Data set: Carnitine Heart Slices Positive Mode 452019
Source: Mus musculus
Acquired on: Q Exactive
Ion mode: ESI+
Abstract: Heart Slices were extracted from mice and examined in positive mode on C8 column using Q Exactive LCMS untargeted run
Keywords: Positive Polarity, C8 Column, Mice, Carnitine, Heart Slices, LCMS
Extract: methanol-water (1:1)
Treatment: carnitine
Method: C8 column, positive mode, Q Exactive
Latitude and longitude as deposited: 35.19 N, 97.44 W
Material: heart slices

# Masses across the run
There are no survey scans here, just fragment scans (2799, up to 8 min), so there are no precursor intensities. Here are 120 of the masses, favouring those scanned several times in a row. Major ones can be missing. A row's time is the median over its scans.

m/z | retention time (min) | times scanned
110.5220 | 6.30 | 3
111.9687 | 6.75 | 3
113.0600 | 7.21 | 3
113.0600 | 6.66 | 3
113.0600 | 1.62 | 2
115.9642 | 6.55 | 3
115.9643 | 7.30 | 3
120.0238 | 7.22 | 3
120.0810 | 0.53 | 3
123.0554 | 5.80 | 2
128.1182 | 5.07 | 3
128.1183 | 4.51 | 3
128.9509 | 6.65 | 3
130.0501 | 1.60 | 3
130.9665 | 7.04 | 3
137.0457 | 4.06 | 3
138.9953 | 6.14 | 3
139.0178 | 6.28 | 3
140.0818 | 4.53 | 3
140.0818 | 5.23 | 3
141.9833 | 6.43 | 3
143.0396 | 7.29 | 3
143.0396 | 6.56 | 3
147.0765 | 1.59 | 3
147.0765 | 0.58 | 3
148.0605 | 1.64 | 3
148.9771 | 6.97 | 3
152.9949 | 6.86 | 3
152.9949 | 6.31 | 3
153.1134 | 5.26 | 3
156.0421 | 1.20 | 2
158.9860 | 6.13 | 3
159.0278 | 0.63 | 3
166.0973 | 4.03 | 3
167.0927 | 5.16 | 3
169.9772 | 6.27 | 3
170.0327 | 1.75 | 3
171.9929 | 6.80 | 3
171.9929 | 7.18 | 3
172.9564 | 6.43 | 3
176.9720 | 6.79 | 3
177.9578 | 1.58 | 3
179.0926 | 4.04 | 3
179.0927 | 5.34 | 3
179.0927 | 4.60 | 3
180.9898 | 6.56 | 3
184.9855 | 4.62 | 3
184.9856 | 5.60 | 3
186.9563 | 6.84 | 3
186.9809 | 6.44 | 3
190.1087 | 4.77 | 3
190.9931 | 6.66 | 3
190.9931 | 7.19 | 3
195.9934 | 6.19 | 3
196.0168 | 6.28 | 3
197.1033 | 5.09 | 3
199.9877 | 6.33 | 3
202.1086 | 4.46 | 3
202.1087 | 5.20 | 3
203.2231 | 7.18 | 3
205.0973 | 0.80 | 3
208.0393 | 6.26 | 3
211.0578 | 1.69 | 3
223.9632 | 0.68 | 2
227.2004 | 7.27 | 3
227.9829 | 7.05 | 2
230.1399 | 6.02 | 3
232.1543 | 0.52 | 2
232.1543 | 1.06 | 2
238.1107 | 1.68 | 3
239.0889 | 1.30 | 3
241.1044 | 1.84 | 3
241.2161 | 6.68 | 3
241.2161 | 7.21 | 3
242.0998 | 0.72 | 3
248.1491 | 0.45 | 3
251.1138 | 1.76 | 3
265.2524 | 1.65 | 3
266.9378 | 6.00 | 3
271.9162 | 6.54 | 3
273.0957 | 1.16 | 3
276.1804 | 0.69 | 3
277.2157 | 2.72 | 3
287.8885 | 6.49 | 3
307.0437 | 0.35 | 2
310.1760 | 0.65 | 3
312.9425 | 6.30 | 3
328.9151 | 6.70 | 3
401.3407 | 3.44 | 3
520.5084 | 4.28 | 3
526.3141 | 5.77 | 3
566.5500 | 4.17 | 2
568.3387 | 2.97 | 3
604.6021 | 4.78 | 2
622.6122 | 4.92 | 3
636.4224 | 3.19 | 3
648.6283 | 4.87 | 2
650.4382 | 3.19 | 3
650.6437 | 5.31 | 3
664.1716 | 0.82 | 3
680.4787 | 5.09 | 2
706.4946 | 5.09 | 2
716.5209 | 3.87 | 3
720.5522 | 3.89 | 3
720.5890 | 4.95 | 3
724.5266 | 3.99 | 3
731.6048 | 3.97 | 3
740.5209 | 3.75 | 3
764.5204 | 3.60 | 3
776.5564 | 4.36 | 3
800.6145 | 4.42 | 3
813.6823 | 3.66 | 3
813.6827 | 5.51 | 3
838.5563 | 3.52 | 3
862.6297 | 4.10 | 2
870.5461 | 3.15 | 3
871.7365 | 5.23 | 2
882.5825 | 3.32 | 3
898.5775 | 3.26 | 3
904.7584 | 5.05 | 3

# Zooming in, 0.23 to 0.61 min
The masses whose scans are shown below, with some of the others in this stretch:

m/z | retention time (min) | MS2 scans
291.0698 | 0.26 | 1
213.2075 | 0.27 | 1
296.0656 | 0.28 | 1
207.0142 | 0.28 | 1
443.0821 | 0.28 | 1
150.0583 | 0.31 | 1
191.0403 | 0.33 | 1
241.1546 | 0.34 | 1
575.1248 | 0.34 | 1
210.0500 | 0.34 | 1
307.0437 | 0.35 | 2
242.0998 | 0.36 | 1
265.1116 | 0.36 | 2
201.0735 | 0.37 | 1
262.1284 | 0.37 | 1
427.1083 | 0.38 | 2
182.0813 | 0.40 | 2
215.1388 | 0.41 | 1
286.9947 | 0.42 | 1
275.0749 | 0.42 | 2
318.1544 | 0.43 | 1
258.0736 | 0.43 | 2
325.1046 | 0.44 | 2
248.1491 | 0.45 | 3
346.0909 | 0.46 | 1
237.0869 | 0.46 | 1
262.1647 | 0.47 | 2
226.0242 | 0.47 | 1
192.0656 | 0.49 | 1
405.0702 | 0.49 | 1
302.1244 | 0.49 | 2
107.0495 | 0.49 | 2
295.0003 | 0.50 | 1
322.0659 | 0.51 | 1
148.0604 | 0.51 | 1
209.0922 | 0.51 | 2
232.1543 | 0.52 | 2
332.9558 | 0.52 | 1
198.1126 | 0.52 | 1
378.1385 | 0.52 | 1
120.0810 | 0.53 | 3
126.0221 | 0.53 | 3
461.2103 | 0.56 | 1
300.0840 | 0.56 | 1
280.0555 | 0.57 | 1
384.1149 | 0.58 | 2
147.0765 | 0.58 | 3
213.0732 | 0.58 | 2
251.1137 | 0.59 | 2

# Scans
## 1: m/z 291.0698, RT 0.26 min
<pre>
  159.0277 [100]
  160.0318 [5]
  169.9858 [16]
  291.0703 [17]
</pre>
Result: [M+Na]+ of C10H12N4O5, probably Inosine, O=c1nc[nH]c2c1ncn2C1OC(CO)C(O)C1O. Estimated probability 0.74. Class: Purine nucleosides.
Peak formulas, by exact mass:
291.0703 precursor
159.0277 C5H4N4NaO+ (C5H8O4 lost)
Structure candidates for C10H12N4O5 [M+Na]+, most likely first:
0.74 Inosine, O=c1nc[nH]c2c1ncn2C1OC(CO)C(O)C1O
0.04 Allopurinol riboside, OCC1OC(n2ncc3c(O)ncnc32)C(O)C1O
0.22 something else

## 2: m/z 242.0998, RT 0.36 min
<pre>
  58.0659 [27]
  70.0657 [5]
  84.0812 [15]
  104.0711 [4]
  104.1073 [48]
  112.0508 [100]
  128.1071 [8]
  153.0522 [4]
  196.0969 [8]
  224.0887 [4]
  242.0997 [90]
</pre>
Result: Tentatively pantothenic acid, CC(C)(CO)C(O)C(=O)NCCC(=O)O (C9H17NO5, [M+Na]+). Estimated probability 0.59.
Peak formulas, by exact mass:
242.0997 precursor
153.0522 C6H10NaO3+ (C3H7NO2 lost)
128.1071 C7H14NO+ (C2H3NaO4 lost)
104.1073 C5H14NO+ (C4H3NaO4 lost)
104.0711 C4H10NO2+ (C5H7NaO3 lost)
84.0812 C5H10N+ (C4H7NaO5 lost)
70.0657 C4H8N+ (C5H9NaO5 lost)
58.0659 C3H8N+ (C6H9NaO5 lost)
Structure candidates for C9H17NO5 [M+Na]+, most likely first:
0.59 pantothenic acid, CC(C)(CO)C(O)C(=O)NCCC(=O)O
0.41 something else

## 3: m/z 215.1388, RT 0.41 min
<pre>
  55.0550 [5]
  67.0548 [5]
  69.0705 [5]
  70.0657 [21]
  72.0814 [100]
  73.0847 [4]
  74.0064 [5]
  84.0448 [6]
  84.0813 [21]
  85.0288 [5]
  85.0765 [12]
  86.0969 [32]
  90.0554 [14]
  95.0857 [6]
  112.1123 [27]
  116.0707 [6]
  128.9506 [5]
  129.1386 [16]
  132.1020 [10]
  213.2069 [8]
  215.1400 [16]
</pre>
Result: Likely formula C10H18N2O3 ([M+H]+, ion C10H19N2O3+). Estimated probability 0.92. Class: Carboxylic acids and derivatives.
Peak formulas, by exact mass:
215.1400 precursor
132.1020 C6H14NO2+ (C4H5NO lost)
129.1386 C7H17N2+ (C3H2O3 lost)
116.0707 C5H10NO2+ (C5H9NO lost)
112.1123 C7H14N+ (C3H5NO3 lost)
95.0857 C7H11+ (C3H8N2O3 lost)
90.0554 C3H8NO2+ (C7H11NO lost)
86.0969 C5H12N+ (C5H7NO3 lost)
85.0765 C4H9N2+ (C6H10O3 lost)
85.0288 C4H5O2+ (C6H14N2O lost)
84.0813 C5H10N+ (C5H9NO3 lost)
84.0448 C4H6NO+ (C6H13NO2 lost)
72.0814 C4H10N+ (C6H9NO3 lost)
70.0657 C4H8N+ (C6H11NO3 lost)
69.0705 C5H9+ (C5H10N2O3 lost)
67.0548 C5H7+ (C5H12N2O3 lost)
55.0550 C4H7+ (C6H12N2O3 lost)

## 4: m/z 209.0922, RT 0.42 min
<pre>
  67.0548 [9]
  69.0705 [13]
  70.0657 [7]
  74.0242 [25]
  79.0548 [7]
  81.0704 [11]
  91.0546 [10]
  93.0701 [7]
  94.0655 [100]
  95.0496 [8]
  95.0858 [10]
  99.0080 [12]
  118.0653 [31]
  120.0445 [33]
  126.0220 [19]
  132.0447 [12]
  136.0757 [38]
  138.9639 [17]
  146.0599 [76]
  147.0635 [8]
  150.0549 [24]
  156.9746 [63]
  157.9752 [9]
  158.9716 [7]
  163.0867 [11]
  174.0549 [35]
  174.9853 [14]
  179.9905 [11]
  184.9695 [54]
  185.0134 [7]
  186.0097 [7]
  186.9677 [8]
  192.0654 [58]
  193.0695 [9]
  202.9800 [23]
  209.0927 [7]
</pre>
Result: [M+H]+ of C10H12N2O3: Kynurenine, Nc1ccccc1C(=O)CC(N)C(=O)O. Estimated probability 0.95. Class: Organooxygen compounds.
Peak formulas, by exact mass:
209.0927 precursor
192.0654 C10H10NO3+ (NH3 lost)
174.0549 C10H8NO2+ (H2O + NH3 lost)
163.0867 C9H11N2O+ (CH2O2 lost)
150.0549 C8H8NO2+ (C2H5NO lost)
146.0599 C9H8NO+ (CH5NO2 lost)
136.0757 C8H10NO+ (*CC(=O)c1ccccc1N)
132.0447 C8H6NO+ (C2H7NO2 lost)
120.0445 C7H6NO+ (*C(=O)c1ccccc1N)
118.0653 C8H8N+ (C2H5NO3 lost)
99.0080 C4H3O3+ (C6H10N2 lost)
95.0858 C7H11+ (C3H2N2O3 lost)
95.0496 C6H7O+ (C4H6N2O2 lost)
94.0655 C6H8N+ (*c1ccccc1N)
93.0701 C7H9+ (C3H4N2O3 lost)
91.0546 C7H7+ (C3H6N2O3 lost)
81.0704 C6H9+ (C4H4N2O3 lost)
79.0548 C6H7+ (C4H6N2O3 lost)
74.0242 C2H4NO2+ (C8H9NO lost)
70.0657 C4H8N+ (C6H5NO3 lost)
69.0705 C5H9+ (C5H4N2O3 lost)
67.0548 C5H7+ (C5H6N2O3 lost)
Structure candidates for C10H12N2O3 [M+H]+, most likely first:
0.95 Kynurenine, Nc1ccccc1C(=O)CC(N)C(=O)O
0.05 something else

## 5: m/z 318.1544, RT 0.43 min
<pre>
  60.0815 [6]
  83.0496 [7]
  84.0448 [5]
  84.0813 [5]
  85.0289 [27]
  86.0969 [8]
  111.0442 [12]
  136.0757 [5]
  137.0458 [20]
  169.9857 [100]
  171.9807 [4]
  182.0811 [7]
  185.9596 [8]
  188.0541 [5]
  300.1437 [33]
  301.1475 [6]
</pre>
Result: The ion is C14H24NO7+. Estimated probability 0.94.
Peak formulas, by exact mass:
182.0811 C9H12NO3+ (C5H12O4 lost)
137.0458 C4H9O5+ (C10H15NO2 lost)
136.0757 C8H10NO+ (C6H14O6 lost)
111.0442 C6H7O2+
86.0969 C5H12N+
85.0289 C4H5O2+
84.0813 C5H10N+
84.0448 C4H6NO+
83.0496 C5H7O+
60.0815 C3H10N+

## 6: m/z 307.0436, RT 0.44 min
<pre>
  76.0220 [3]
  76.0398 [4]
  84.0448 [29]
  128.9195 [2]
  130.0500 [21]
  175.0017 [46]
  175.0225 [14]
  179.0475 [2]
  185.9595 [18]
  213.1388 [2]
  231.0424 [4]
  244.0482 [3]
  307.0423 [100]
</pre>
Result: Elutes with scan 1, and the two masses fit one molecule, C10H12N4O5, as [M+Na]+ there and [M+K]+ here. Without that clue: Mass differences fit C5H8O4 to 175.0017. Tentative formulas, best first: C8H12N4O7P+, score 0.55. The first would be C8H11N4O7P as [M+H]+. If C8H12N4O7P+: peaks explained: 179.0475 C6H12O4P+, 130.0500 C5H8NO3+, 84.0448 C4H6NO+, 76.0398 C2H6NO2+.

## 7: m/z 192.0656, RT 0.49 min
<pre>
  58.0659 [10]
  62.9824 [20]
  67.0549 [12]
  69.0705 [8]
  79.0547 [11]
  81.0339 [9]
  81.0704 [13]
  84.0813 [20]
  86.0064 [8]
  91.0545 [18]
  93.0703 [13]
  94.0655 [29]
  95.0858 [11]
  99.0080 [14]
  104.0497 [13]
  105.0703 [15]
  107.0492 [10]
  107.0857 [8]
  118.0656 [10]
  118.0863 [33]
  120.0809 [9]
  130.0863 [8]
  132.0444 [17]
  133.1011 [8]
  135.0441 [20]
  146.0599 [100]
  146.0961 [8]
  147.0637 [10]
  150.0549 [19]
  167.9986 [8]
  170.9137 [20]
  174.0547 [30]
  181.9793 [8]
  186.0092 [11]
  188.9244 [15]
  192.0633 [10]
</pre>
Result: Elutes with scan 4, and together they fit one molecule, C10H12N2O3, as [M+H]+ there and [M+H-NH3]+ here. The ion is then C10H10NO3+.
Peak formulas, by exact mass:
174.0547 C10H8NO2+ (H2O lost)
150.0549 C8H8NO2+ (C2H2O lost)
146.0599 C9H8NO+ (CH2O2 lost)
135.0441 C8H7O2+ (C2H3NO lost)
132.0444 C8H6NO+ (C2H4O2 lost)
120.0809 C8H10N+ (C2O3 lost)
118.0656 C8H8N+ (C2H2O3 lost)
107.0492 C7H7O+ (C3H3NO2 lost)
105.0703 C8H9+ (C2HNO3 lost)
104.0497 C7H6N+ (C3H4O3 lost)
99.0080 C4H3O3+ (C6H7N lost)
94.0655 C6H8N+ (C4H2O3 lost)
93.0703 C7H9+ (C3HNO3 lost)
91.0545 C7H7+ (C3H3NO3 lost)
81.0339 C5H5O+ (C5H5NO2 lost)
79.0547 C6H7+ (C4H3NO3 lost)
67.0549 C5H7+ (C5H3NO3 lost)

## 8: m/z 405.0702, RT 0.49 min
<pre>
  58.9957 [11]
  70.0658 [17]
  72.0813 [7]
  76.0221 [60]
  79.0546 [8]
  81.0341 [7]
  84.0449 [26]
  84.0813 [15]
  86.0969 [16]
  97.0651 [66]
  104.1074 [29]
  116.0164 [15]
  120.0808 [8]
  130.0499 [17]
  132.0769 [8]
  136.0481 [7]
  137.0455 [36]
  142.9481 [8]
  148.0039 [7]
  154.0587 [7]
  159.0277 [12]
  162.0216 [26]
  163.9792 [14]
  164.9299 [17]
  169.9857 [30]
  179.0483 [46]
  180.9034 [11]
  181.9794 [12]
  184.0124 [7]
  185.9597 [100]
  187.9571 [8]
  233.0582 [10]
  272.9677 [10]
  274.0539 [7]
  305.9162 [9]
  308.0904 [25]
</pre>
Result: Fragments with one fitting formula: 130.0499 C5H8NO3+, 120.0808 C8H10N+, 104.1074 C5H14NO+, 97.0651 C6H9O+, 86.0969 C5H12N+, 84.0813 C5H10N+, 84.0449 C4H6NO+, 81.0341 C5H5O+, 79.0546 C6H7+, 72.0813 C4H10N+, 70.0658 C4H8N+.

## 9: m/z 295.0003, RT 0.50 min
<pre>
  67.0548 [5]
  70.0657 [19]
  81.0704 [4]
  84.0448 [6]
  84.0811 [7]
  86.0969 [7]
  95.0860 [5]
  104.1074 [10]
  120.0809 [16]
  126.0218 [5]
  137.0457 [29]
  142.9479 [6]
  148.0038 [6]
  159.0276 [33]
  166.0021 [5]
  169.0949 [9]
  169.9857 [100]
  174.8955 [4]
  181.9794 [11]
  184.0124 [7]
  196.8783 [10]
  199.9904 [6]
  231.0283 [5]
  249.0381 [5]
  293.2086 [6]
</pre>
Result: Fragments with one fitting formula: 86.0969 C5H12N+, 84.0811 C5H10N+, 84.0448 C4H6NO+, 70.0657 C4H8N+, 67.0548 C5H7+.

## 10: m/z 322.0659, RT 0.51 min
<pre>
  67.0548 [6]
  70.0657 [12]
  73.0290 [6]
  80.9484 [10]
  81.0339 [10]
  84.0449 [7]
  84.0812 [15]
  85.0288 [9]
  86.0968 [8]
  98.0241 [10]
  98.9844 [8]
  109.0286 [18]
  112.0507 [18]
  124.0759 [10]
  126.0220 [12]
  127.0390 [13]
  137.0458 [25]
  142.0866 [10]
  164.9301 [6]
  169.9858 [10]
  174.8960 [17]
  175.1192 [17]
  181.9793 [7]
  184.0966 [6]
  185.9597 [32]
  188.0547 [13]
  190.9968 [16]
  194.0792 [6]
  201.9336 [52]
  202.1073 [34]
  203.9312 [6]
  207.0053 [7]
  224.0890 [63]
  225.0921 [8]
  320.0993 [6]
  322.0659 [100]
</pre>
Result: [M+Na]+ of C9H18NO8P; a weak lead is Phosphopantothenic acid, CC(C)(COP(=O)(O)O)C(O)C(=O)NCCC(=O)O or something close to it. Estimated probability 0.51.
Peak formulas, by exact mass:
322.0659 precursor
224.0890 C9H15NNaO4+ (H3PO4 lost)
207.0053 C6H8O6P+
194.0792 C8H13NNaO3+ (CH5O5P lost)
169.9858 C2H5NO6P+ (C7H13NaO2 lost)
142.0866 C7H12NO2+ (C2H6NaO6P lost)
137.0458 C4H9O5+ (C5H9NNaO3P lost)
127.0390 C6H7O3+
124.0759 C7H10NO+
109.0286 C6H5O2+
98.0241 C4H4NO2+
86.0968 C5H12N+
85.0288 C4H5O2+
84.0812 C5H10N+
84.0449 C4H6NO+
81.0339 C5H5O+
73.0290 C3H5O2+
70.0657 C4H8N+
67.0548 C5H7+
Structure candidates for C9H18NO8P [M+Na]+, most likely first:
0.42 Phosphopantothenic acid, CC(C)(COP(=O)(O)O)C(O)C(=O)NCCC(=O)O
0.06 O=C(O)C1CCCN1CC(O)C(O)COP(=O)(O)O
0.04 CC(C)(CO)C(O)C(=O)NCCC(=O)OP(=O)(O)O
0.48 something else

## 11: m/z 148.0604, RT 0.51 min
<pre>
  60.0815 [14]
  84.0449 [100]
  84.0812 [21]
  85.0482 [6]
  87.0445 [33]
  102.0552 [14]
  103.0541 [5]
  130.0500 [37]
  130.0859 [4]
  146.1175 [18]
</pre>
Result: [M+H]+ of C5H9NO4, probably glutamic acid, NC(CCC(=O)O)C(=O)O. Estimated probability 0.89. Class: Carboxylic acids and derivatives.
Peak formulas, by exact mass:
130.0500 C5H8NO3+ (H2O lost)
102.0552 C4H8NO2+ (CH2O2 lost)
87.0445 C4H7O2+ (CH3NO2 lost)
84.0449 C4H6NO+ (CH2O2 + H2O lost)
60.0815 C3H10N+ (C2O4 lost)
Structure candidates for C5H9NO4 [M+H]+, most likely first:
0.89 glutamic acid, NC(CCC(=O)O)C(=O)O
0.11 something else

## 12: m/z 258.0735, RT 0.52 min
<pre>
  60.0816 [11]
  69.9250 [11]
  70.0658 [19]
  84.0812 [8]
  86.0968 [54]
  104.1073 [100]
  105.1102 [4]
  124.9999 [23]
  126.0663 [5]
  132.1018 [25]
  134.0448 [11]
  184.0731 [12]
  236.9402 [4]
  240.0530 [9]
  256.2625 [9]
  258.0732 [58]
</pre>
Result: Comes out with scan 2, and the two masses fit one molecule, C9H17NO5, as [M+Na]+ there and [M+K]+ here. [M+K]+ of C9H17NO5; a weak lead is pantothenic acid, CC(C)(CO)C(O)C(=O)NCCC(=O)O or something close to it. Another ion of the same compound would help confirm this. Estimated probability 0.51.
Peak formulas, by exact mass:
258.0732 precursor
134.0448 C4H8NO4+ (C5H9KO lost)
132.1018 C6H14NO2+ (C3H3KO3 lost)
124.9999 C4H6KO2+ (C5H11NO3 lost)
104.1073 C5H14NO+ (C4H3KO4 lost)
86.0968 C5H12N+ (C4H5KO5 lost)
84.0812 C5H10N+ (C4H7KO5 lost)
70.0658 C4H8N+ (C5H9KO5 lost)
60.0816 C3H10N+ (C6H7KO5 lost)

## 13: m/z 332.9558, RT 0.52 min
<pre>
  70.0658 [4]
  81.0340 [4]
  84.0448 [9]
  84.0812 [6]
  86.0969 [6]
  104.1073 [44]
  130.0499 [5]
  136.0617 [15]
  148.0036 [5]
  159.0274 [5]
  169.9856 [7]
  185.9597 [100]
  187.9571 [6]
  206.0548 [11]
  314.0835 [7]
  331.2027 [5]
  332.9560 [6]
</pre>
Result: Fragments with one fitting formula: 130.0499 C5H8NO3+, 104.1073 C5H14NO+, 86.0969 C5H12N+, 84.0812 C5H10N+, 84.0448 C4H6NO+.

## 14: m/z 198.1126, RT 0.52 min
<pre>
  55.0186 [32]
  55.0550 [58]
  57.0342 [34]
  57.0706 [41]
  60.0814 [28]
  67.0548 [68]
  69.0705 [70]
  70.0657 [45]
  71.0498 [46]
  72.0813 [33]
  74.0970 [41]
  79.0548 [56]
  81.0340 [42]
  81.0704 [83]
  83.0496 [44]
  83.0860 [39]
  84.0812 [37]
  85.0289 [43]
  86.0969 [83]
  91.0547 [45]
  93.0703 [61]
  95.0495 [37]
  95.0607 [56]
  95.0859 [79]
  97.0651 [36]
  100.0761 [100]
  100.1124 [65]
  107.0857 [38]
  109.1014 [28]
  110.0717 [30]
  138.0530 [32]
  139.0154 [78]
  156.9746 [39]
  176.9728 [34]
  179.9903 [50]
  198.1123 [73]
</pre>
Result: Tentative composition C10H16NO3+. Estimated probability 0.87.
Peak formulas, by exact mass:
198.1123 precursor
109.1014 C8H13+ (C2H3NO3 lost)
107.0857 C8H11+ (C2H5NO3 lost)
97.0651 C6H9O+ (C4H7NO2 lost)
95.0859 C7H11+ (C3H5NO3 lost)
95.0495 C6H7O+ (C4H9NO2 lost)
93.0703 C7H9+ (C3H7NO3 lost)
91.0547 C7H7+ (C3H9NO3 lost)
85.0289 C4H5O2+ (C6H11NO lost)
83.0860 C6H11+ (C4H5NO3 lost)
83.0496 C5H7O+ (C5H9NO2 lost)
81.0704 C6H9+ (C4H7NO3 lost)
81.0340 C5H5O+ (C5H11NO2 lost)
79.0548 C6H7+ (C4H9NO3 lost)
71.0498 C4H7O+ (C6H9NO2 lost)
69.0705 C5H9+ (C5H7NO3 lost)
67.0548 C5H7+ (C5H9NO3 lost)
57.0706 C4H9+ (C6H7NO3 lost)
57.0342 C3H5O+ (C7H11NO2 lost)
55.0550 C4H7+ (C6H9NO3 lost)
55.0186 C3H3O+ (C7H13NO2 lost)

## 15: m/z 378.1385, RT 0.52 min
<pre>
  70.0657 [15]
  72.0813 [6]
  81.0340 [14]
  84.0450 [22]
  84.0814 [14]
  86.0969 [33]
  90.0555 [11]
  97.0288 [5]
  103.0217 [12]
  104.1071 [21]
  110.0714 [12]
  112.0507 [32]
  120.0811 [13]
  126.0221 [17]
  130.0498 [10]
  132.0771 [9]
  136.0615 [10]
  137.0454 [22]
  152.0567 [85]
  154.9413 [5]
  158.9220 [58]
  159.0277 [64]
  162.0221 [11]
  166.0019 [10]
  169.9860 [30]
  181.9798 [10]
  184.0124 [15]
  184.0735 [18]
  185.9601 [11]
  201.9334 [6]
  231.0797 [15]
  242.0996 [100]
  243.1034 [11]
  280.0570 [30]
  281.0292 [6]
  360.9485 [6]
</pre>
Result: Fragments with one fitting formula: 130.0498 C5H8NO3+, 120.0811 C8H10N+, 112.0507 C4H6N3O+, 110.0714 C5H8N3+, 104.1071 C5H14NO+, 97.0288 C5H5O2+, 90.0555 C3H8NO2+, 86.0969 C5H12N+, 84.0814 C5H10N+, 84.0450 C4H6NO+, 81.0340 C5H5O+, 72.0813 C4H10N+, 70.0657 C4H8N+.

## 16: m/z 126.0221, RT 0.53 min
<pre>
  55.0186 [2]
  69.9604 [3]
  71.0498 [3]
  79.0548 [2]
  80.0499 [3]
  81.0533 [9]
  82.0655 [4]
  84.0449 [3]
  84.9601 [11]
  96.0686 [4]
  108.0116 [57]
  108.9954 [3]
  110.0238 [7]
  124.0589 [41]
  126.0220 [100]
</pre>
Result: [M+H]+ of C2H7NO3S: Taurine, NCCS(=O)(=O)O.

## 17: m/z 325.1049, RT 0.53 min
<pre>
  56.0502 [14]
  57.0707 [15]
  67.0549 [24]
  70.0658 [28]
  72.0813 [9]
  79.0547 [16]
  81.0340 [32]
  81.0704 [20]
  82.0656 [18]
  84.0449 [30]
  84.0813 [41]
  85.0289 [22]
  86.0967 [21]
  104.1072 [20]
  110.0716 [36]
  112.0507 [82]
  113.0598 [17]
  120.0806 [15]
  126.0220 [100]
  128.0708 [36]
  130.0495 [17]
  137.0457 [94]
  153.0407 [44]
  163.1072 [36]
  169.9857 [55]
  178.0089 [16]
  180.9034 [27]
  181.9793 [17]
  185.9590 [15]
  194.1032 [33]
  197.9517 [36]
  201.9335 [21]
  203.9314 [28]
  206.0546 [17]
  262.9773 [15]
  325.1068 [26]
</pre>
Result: Fragments with one fitting formula: 130.0495 C5H8NO3+, 128.0708 C6H10NO2+, 120.0806 C8H10N+, 113.0598 C6H9O2+, 112.0507 C4H6N3O+, 110.0716 C5H8N3+, 104.1072 C5H14NO+, 86.0967 C5H12N+, 85.0289 C4H5O2+, 84.0813 C5H10N+, 84.0449 C4H6NO+, 82.0656 C5H8N+, 81.0704 C6H9+, 81.0340 C5H5O+, 79.0547 C6H7+, 72.0813 C4H10N+, 70.0658 C4H8N+, 67.0549 C5H7+, 57.0707 C4H9+, 56.0502 C3H6N+.

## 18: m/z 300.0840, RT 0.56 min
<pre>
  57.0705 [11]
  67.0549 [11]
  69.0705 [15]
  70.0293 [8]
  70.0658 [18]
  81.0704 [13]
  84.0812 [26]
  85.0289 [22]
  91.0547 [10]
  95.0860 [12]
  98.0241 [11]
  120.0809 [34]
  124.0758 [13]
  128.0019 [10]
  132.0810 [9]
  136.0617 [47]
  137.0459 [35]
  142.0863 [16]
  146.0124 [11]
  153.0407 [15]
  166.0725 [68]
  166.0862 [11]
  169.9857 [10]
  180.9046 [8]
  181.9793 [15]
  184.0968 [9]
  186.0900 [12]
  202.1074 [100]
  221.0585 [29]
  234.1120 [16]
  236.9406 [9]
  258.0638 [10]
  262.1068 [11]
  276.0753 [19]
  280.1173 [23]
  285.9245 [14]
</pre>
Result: Elutes with scan 10, and together they fit one molecule, C9H18NO8P, as [M+Na]+ there and [M+H]+ here. Tentatively Phosphopantothenic acid, CC(C)(COP(=O)(O)O)C(O)C(=O)NCCC(=O)O (C9H18NO8P, [M+H]+). Estimated probability 0.70.
Peak formulas, by exact mass:
221.0585 C8H14O5P+ (CH5NO3 lost)
202.1074 C9H16NO4+ (H3PO4 lost)
186.0900 C5H17NO4P+ (C4H2O4 lost)
169.9857 C2H5NO6P+ (C7H14O2 lost)
142.0863 C7H12NO2+ (C2H7O6P lost)
136.0617 C4H10NO4+ (C5H9O4P lost)
132.0810 C9H10N+
124.0758 C7H10NO+
120.0809 C8H10N+
98.0241 C4H4NO2+
95.0860 C7H11+
91.0547 C7H7+
85.0289 C4H5O2+
84.0812 C5H10N+
81.0704 C6H9+
70.0658 C4H8N+
70.0293 C3H4NO+
69.0705 C5H9+
67.0549 C5H7+
57.0705 C4H9+
Structure candidates for C9H18NO8P [M+H]+, most likely first:
0.70 Phosphopantothenic acid, CC(C)(COP(=O)(O)O)C(O)C(=O)NCCC(=O)O
0.04 CC(C)(CO)C(O)C(=O)NCCC(=O)OP(=O)(O)O
0.26 something else

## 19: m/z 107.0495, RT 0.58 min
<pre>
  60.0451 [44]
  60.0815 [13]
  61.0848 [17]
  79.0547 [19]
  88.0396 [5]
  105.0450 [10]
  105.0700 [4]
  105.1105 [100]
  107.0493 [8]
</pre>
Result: Tentative composition C7H7O+. Possibly formed in the source. Some main peaks are unassigned, so the spectrum may be mixed.

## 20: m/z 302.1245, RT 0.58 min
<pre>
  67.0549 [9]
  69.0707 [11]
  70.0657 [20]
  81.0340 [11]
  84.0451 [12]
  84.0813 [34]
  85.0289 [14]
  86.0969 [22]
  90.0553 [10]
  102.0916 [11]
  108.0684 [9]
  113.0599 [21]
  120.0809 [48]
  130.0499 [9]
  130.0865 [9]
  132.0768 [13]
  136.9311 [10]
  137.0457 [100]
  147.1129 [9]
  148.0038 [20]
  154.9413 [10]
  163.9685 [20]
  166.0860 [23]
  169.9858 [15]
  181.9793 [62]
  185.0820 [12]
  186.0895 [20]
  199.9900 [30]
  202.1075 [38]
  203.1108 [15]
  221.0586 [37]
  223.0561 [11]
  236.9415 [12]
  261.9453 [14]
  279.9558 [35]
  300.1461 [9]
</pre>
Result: Fragments with one fitting formula: 147.1129 C6H15N2O2+, 130.0865 C6H12NO2+, 130.0499 C5H8NO3+, 120.0809 C8H10N+, 113.0599 C6H9O2+, 102.0916 C5H12NO+, 90.0553 C3H8NO2+, 86.0969 C5H12N+, 85.0289 C4H5O2+, 84.0813 C5H10N+, 84.0451 C4H6NO+, 81.0340 C5H5O+, 70.0657 C4H8N+, 69.0707 C5H9+, 67.0549 C5H7+.

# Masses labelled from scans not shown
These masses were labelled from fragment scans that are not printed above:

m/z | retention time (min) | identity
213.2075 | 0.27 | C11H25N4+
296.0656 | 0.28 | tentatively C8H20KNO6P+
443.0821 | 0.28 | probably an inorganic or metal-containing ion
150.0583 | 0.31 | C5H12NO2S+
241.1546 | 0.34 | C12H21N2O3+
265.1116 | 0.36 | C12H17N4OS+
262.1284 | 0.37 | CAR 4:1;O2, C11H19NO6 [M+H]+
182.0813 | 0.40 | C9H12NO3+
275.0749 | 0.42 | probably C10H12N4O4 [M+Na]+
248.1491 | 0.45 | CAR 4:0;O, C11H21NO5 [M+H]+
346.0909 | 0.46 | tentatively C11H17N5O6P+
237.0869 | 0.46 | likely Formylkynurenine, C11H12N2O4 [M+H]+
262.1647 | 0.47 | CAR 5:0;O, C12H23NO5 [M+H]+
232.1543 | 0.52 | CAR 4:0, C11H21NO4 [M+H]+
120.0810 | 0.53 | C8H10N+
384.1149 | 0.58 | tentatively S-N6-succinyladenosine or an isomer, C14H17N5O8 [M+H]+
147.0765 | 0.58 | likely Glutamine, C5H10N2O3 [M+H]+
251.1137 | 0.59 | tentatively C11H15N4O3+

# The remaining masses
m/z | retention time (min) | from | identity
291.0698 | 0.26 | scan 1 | likely Inosine, C10H12N4O5 [M+Na]+
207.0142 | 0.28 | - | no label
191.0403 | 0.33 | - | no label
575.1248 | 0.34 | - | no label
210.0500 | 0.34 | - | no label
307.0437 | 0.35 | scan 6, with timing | probably [M+K]+ of the molecule that gives 291.0698 (likely Inosine)
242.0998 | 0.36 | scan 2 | tentatively pantothenic acid, C9H17NO5 [M+Na]+
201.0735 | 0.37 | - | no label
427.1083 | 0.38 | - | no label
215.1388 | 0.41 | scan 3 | probably C10H18N2O3 [M+H]+
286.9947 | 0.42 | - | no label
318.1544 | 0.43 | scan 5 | C14H24NO7+
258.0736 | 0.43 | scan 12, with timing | probably [M+K]+ of the molecule that gives 242.0998 (tentatively pantothenic acid)
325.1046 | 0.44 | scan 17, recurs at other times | no label (perhaps background, or a peak's tail)
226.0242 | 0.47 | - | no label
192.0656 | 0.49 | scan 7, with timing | probably [M+H-NH3]+ of the molecule that gives 209.0922 (Kynurenine)
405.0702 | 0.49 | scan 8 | no label
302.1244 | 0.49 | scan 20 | no label
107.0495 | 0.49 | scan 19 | tentatively C7H7O+ (the spectrum may be mixed)
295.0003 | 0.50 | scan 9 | no label
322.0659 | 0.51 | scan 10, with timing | probably [M+Na]+ of the molecule that gives 300.0840 (tentatively Phosphopantothenic acid)
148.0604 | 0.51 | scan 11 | likely glutamic acid, C5H9NO4 [M+H]+
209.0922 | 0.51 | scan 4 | Kynurenine, C10H12N2O3 [M+H]+
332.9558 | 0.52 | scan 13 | no label
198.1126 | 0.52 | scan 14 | tentatively C10H16NO3+
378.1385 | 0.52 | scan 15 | no label
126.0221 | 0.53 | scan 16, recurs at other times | likely Taurine, C2H7NO3S [M+H]+ (perhaps background, or a peak's tail)
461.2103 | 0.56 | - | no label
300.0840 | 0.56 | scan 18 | tentatively Phosphopantothenic acid, C9H18NO8P [M+H]+
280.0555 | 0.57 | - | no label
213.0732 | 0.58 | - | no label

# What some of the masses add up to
- At 0.26 min, 2 masses probably come from one molecule, likely Inosine (C10H12N4O5): 291.0698 [M+Na]+ and 307.0437 [M+K]+.
- At 0.36 min, 2 masses probably come from one molecule, tentatively pantothenic acid (C9H17NO5): 242.0998 [M+Na]+ and 258.0736 [M+K]+.
- At 0.51 min, 2 masses probably come from one molecule, Kynurenine (C10H12N2O3): 209.0922 [M+H]+ and 192.0656 [M+H-NH3]+.
- At 0.56 min, 2 masses probably come from one molecule, tentatively Phosphopantothenic acid (C9H18NO8P): 300.0840 [M+H]+ and 322.0659 [M+Na]+.